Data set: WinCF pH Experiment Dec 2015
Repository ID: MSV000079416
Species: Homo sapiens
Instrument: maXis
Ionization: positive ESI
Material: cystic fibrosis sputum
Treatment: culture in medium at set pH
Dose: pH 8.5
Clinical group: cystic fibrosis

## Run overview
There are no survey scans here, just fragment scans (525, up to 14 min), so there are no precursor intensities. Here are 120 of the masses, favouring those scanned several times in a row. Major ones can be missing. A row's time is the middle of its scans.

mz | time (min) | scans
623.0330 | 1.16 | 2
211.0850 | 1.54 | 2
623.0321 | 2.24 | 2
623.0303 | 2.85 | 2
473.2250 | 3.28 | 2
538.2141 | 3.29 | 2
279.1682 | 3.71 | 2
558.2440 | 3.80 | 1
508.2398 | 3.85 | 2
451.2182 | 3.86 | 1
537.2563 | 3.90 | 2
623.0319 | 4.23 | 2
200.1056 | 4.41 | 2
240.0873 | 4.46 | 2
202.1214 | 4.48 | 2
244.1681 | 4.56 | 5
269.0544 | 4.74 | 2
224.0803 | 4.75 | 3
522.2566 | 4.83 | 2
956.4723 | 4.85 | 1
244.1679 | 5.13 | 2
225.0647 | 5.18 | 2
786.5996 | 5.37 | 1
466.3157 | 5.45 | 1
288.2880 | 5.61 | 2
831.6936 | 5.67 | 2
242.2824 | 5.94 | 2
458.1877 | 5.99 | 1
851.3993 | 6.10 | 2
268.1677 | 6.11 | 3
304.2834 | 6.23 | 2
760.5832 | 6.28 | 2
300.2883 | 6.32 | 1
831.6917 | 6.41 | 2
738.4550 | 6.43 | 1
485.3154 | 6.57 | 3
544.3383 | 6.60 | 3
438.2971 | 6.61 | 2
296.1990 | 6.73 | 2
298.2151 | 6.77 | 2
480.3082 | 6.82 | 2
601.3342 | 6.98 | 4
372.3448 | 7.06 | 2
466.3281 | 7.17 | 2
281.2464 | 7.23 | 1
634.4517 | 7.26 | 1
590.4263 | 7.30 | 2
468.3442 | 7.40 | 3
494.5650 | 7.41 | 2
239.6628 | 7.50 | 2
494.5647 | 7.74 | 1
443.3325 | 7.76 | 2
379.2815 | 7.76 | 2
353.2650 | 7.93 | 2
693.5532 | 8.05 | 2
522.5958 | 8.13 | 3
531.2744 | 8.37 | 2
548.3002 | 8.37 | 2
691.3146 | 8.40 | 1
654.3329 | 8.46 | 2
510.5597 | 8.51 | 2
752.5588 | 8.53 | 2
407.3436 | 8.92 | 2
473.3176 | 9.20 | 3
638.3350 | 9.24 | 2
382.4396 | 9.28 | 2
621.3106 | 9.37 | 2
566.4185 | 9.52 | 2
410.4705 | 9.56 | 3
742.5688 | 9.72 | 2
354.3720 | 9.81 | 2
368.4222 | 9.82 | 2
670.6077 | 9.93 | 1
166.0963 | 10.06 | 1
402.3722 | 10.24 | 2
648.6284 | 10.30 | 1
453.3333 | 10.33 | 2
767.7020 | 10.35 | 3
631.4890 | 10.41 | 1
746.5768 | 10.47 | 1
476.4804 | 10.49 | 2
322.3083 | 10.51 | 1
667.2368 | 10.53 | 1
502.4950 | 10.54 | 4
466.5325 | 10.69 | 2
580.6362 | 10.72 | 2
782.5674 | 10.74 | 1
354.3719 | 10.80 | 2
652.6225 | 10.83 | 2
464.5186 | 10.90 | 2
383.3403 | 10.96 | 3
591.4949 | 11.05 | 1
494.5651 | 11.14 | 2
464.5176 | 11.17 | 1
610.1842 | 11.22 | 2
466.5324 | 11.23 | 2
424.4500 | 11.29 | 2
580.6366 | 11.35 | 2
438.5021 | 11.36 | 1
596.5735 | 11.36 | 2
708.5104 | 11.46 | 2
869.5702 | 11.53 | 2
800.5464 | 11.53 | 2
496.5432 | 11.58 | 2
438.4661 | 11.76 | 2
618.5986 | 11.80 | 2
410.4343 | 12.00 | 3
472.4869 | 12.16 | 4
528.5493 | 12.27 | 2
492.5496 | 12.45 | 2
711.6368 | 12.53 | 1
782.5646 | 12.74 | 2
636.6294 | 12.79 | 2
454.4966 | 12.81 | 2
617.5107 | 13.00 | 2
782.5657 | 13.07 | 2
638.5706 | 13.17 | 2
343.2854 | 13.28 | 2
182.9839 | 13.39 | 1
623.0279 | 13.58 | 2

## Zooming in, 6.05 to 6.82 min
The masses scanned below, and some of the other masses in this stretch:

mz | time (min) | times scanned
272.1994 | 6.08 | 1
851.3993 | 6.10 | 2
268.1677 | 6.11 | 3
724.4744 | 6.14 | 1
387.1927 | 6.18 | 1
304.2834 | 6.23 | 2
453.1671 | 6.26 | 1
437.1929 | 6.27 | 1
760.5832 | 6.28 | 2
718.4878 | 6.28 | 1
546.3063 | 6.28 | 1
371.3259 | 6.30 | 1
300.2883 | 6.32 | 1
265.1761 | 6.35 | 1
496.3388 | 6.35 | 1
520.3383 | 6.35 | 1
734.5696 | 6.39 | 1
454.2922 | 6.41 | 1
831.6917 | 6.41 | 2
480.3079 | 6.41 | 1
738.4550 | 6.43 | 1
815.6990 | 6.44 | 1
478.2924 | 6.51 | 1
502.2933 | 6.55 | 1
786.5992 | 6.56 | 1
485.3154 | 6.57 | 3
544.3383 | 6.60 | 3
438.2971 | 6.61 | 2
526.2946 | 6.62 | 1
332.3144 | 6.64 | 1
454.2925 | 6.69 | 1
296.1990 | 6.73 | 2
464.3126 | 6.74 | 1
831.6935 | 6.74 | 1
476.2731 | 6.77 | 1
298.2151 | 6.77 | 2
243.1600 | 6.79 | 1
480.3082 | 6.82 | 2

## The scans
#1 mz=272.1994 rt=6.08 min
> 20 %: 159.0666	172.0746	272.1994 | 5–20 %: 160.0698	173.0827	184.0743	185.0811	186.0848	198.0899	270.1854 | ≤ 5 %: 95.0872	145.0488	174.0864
Ranked ion formulas (unconfirmed): C18H26NO+ 0.57. If right, neutral C18H25NO, [M+H]+.

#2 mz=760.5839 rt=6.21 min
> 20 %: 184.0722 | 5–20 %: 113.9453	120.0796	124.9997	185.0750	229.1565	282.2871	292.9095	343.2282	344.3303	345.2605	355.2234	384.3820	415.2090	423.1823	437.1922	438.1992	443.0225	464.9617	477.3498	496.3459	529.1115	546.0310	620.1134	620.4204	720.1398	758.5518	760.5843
[M+H]+ of PC 34:1, C42H82NO8P (rule-based lipid annotation). Sum composition; the individual chains are not resolved.
Peak assignments:
120.0796 = C8H10N+
124.9997 = C2H6O4P+
184.0722 = C5H15NO4P+
229.1565 = C16H21O+
344.3303 = C24H42N+
345.2605 = C19H37O5+
384.3820 = C24H50NO2+
760.5843 = precursor

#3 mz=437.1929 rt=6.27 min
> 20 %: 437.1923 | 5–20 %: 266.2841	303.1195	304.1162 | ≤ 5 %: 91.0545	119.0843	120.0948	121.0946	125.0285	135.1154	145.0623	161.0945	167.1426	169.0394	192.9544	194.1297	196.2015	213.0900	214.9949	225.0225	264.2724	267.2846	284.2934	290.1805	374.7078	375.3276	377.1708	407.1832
Precursor loses CH2O to 407.1832, C2H4O2 to 377.1708. Fragments with one fitting formula: 91.0545 C7H7+.

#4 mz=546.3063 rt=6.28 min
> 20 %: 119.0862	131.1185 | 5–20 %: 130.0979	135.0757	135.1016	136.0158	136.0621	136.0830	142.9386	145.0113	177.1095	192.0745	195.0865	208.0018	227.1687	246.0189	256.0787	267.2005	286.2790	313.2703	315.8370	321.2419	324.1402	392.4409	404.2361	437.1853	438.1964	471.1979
Fragments with one fitting formula: 135.1016 C6H15O3+, 131.1185 C6H15N2O+, 119.0862 C9H11+.

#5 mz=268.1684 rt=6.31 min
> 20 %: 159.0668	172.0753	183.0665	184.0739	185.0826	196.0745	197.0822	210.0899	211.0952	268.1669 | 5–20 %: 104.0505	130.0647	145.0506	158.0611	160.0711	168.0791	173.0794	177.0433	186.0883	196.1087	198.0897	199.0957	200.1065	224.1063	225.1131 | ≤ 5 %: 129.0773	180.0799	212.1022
Level 4: C18H21NO | [M+H]+.
Peak assignments:
130.0647 = C9H8N+
145.0506 = C9H7NO+•
159.0668 = C10H9NO+•
168.0791 = C12H10N+
172.0753 = C11H10NO+ loss of C7H12
180.0799 = C13H10N+ loss of C5H12O
183.0665 = C12H9NO+•
185.0826 = C12H11NO+•
196.0745 = C13H10NO+ loss of C5H12
197.0822 = C13H11NO+•
198.0897 = C13H12NO+ loss of C5H10
200.1065 = C13H14NO+ loss of C5H8
210.0899 = C14H12NO+ loss of C4H10
224.1063 = C15H14NO+ loss of C3H8
268.1669 = precursor

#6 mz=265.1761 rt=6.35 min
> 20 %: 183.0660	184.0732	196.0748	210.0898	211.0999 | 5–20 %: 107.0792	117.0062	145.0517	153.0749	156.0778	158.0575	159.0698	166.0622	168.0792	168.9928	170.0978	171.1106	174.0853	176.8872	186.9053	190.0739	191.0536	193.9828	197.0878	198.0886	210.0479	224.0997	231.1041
Unknown.

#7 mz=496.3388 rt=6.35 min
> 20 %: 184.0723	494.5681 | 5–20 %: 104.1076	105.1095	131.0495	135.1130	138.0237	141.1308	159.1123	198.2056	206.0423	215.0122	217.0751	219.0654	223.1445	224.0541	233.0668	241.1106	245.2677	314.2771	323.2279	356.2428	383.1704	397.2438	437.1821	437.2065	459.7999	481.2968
Fragments are those of a lysophosphatidylcholine. Mass fits LPC 16:0, C24H50NO7P, as [M+H]+. The spectrum gives chain length, not branching or attachment site.
Peak assignments:
104.1076 = C5H14NO+
131.0495 = C9H7O+
184.0723 = C5H15NO4P+
206.0423 = C3H13NO7P+
223.1445 = C10H24O3P+

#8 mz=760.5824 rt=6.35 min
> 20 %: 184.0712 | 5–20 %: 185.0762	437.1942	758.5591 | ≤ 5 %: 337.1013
PC 34:1, C42H82NO8P, [M+H]+; phosphatidylcholine by its class-specific fragments.

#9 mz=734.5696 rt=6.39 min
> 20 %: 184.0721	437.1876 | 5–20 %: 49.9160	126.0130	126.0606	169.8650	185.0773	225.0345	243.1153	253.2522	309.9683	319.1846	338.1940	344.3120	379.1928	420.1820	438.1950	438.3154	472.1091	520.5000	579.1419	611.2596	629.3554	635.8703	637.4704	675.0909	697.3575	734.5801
Tentative composition C40H81NO8P+. (p = 0.68).
Peak assignments:
184.0721 = C5H15NO4P+
243.1153 = C19H15+
253.2522 = C17H33O+
338.1940 = C18H28NO5+

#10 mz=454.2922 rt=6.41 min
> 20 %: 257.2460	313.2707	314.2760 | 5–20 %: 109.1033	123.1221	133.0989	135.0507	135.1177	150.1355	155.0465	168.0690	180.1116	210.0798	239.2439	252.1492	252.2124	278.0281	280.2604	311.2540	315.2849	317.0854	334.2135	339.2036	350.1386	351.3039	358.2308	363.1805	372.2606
Lipid: LPE 16:0 (C21H44NO7P, [M+H]+).
Peak assignments:
155.0465 = C4H12O4P+
257.2460 = C16H33O2+
280.2604 = C18H34NO+
313.2707 = C19H37O3+
334.2135 = C16H33NO4P+

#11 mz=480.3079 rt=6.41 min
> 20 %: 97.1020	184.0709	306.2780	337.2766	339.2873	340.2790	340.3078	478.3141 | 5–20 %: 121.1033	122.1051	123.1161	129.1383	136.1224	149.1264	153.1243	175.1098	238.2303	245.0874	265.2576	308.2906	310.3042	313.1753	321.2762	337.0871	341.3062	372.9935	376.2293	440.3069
Ion formula C23H47NO7P+; adduct and structure open. A better scan would help confirm this.

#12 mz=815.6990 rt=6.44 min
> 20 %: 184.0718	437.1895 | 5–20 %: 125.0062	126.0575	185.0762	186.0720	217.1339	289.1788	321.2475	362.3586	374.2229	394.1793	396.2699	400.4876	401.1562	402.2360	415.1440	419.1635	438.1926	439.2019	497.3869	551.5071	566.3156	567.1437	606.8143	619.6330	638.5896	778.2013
SM 42:1;O2, C47H95N2O6P, [M+H]+; sphingomyelin by its class-specific fragments. Sum composition; the individual chains are not resolved.
Peak assignments:
184.0718 = C5H15NO4P+
289.1788 = C18H25O3+
402.2360 = C20H37NO5P+
619.6330 = C42H83O2+

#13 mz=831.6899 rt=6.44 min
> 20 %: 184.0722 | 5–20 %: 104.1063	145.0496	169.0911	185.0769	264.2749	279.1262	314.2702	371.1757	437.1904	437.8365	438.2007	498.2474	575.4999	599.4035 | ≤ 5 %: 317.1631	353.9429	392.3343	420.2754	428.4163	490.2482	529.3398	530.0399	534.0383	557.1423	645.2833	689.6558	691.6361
Tentative composition C47H96N2O7P+. (p = 0.75).
Peak assignments:
104.1063 = C5H14NO+
145.0496 = C6H9O4+
184.0722 = C5H15NO4P+

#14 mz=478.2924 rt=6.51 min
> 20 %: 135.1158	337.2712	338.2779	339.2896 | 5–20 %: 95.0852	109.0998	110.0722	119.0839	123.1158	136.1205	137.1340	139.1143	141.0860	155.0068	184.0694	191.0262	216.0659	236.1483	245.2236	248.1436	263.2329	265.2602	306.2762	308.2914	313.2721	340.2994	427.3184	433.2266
Tentative composition C23H45NO7P+. (p = 0.75).
Peak assignments:
95.0852 = C7H11+
109.0998 = C8H13+
119.0839 = C9H11+
123.1158 = C9H15+
135.1158 = C10H15+
216.0659 = C12H10NO3+
248.1436 = C18H18N+
306.2762 = C20H36NO+
313.2721 = C19H37O3+
337.2712 = C21H37O3+
339.2896 = C21H39O3+

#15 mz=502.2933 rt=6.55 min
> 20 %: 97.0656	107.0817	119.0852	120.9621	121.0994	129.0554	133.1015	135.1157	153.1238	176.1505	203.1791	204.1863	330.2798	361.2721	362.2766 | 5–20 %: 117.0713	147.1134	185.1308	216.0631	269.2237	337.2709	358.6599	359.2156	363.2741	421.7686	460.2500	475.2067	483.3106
Precursor loses C3H6 to 460.2500. Fragments with one fitting formula: 135.1157 C10H15+, 133.1015 C10H13+, 119.0852 C9H11+, 97.0656 C6H9O+.

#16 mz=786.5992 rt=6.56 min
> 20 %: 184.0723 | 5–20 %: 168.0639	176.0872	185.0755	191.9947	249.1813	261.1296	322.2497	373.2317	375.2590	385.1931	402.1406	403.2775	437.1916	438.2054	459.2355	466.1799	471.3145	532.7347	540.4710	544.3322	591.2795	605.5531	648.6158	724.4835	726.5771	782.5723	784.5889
Level 3: PC 36:2 | C44H84NO8P | [M+H]+.
Peak assignments:
168.0639 = C8H10NO3+
184.0723 = C5H15NO4P+
373.2317 = C16H38O7P+
726.5771 = C42H81NO6P+ loss of C2H4O2

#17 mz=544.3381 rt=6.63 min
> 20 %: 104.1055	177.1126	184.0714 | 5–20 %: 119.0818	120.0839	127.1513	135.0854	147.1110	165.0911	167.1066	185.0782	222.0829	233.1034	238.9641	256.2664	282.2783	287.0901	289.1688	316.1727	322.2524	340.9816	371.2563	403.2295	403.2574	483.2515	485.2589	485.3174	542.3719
Lipid: LPC 20:4 (C28H50NO7P, [M+H]+).
Peak assignments:
104.1055 = C5H14NO+
165.0911 = C10H13O2+
167.1066 = C10H15O2+
184.0714 = C5H15NO4P+
233.1034 = C13H15NO3+•
282.2783 = C18H36NO+
371.2563 = C17H40O6P+
403.2574 = C21H40O5P+

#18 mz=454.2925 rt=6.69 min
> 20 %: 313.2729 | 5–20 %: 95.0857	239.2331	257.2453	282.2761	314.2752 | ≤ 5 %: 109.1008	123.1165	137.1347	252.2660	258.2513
[M+H]+ of LPE 16:0, C21H44NO7P (rule-based lipid annotation).
Peak assignments:
95.0857 = C7H11+
109.1008 = C8H13+
123.1165 = C9H15+
252.2660 = C17H34N+
257.2453 = C16H33O2+
282.2761 = C18H36NO+
313.2729 = C19H37O3+

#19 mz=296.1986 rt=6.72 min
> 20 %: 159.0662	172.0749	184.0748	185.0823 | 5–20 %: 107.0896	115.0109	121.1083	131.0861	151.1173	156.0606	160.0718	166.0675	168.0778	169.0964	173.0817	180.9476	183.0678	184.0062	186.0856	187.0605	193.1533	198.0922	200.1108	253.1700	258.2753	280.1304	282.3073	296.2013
Ranked ion formulas (unconfirmed): C20H26NO+ 0.89. If right, neutral C20H25NO, [M+H]+. If C20H26NO+: assigned product ions: 184.0748 C12H10NO+, 172.0749 C11H10NO+, 131.0861 C10H11+.

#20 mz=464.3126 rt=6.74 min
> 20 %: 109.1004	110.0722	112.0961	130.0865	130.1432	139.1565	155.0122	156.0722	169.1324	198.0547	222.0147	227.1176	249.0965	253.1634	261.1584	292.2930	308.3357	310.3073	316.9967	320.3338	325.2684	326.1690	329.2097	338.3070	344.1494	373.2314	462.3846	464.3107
Tentative composition C23H47NO6P+. A better scan would help confirm this.

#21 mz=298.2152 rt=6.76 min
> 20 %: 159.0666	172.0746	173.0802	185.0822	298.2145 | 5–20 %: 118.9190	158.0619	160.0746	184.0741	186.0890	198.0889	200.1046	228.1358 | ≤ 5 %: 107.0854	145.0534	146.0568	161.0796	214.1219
Tentatively CCCCCCCCC=CCc1cc(=O)c2ccccc2[nH]1 or a related isomer (C20H27NO, [M+H]+). (p = 0.51).
Peak assignments:
107.0854 = C8H11+
159.0666 = C10H9NO+•
160.0746 = C10H10NO+
172.0746 = C11H10NO+
185.0822 = C12H11NO+•
214.1219 = C14H16NO+ loss of C6H12
228.1358 = C15H18NO+ loss of C5H10
298.2145 = precursor

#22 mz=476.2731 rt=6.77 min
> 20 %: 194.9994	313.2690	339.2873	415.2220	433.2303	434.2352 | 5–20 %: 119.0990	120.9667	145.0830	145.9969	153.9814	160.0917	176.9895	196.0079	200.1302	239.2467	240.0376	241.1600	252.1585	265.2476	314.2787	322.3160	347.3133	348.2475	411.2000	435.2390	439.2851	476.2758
Likely the lipid LPE 16:0 (C21H44NO7P, [M+Na]+). (p = 0.82).
Peak assignments:
145.9969 = C2H6NNaO3P+
252.1585 = C14H22NO3+
265.2476 = C16H34NaO+
339.2873 = C19H40NaO3+
347.3133 = C20H43O4+
415.2220 = C19H37NaO6P+ loss of C2H7NO
433.2303 = C19H39NaO7P+ loss of C2H5N
476.2758 = precursor

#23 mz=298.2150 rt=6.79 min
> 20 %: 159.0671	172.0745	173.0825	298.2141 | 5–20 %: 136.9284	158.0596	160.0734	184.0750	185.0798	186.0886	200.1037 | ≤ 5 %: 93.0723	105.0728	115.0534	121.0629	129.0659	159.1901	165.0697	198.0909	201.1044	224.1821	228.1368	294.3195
Tentatively CCCCCCCCC=CCc1cc(=O)c2ccccc2[nH]1 or a related isomer (C20H27NO, [M+H]+). (p = 0.50).
Peak assignments:
115.0534 = C9H7+
158.0596 = C10H8NO+
159.0671 = C10H9NO+•
172.0745 = C11H10NO+
173.0825 = C11H11NO+•
184.0750 = C12H10NO+
198.0909 = C13H12NO+
228.1368 = C15H18NO+ loss of C5H10
298.2141 = precursor

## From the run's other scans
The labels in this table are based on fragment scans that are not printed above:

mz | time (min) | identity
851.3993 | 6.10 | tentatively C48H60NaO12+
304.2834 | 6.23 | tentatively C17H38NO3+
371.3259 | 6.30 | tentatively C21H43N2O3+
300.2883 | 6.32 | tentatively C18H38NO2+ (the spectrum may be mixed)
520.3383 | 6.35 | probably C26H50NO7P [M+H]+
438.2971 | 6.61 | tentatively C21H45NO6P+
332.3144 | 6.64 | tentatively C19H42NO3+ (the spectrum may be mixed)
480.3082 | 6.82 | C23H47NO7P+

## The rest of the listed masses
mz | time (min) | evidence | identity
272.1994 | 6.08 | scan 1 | no label
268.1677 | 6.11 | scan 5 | probably C18H21NO [M+H]+
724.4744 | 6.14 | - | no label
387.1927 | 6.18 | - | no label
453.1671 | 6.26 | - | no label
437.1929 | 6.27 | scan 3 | no label
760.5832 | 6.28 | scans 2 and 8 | PC 34:1, C42H82NO8P [M+H]+
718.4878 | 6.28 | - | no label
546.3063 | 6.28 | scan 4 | no label
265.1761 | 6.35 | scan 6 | no label
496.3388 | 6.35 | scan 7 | LPC 16:0, C24H50NO7P [M+H]+
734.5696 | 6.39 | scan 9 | tentatively C40H81NO8P+
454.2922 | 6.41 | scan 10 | LPE 16:0, C21H44NO7P [M+H]+
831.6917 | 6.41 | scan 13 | tentatively C47H96N2O7P+
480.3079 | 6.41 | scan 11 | probably C23H47NO7P+
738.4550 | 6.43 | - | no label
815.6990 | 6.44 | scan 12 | SM 42:1;O2, C47H95N2O6P [M+H]+
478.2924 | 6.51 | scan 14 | tentatively C23H45NO7P+
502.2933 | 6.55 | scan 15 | no label
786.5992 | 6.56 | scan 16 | PC 36:2, C44H84NO8P [M+H]+
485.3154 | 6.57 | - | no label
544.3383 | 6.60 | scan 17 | LPC 20:4, C28H50NO7P [M+H]+
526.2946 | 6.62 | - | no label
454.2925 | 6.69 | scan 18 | LPE 16:0, C21H44NO7P [M+H]+
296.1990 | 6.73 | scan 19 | no label
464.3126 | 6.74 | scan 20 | tentatively C23H47NO6P+
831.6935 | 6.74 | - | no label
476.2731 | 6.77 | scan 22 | likely LPE 16:0, C21H44NO7P [M+Na]+
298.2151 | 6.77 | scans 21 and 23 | tentatively CCCCCCCCC=CCc1cc(=O)c2ccccc2[nH]1 or an isomer, C20H27NO [M+H]+
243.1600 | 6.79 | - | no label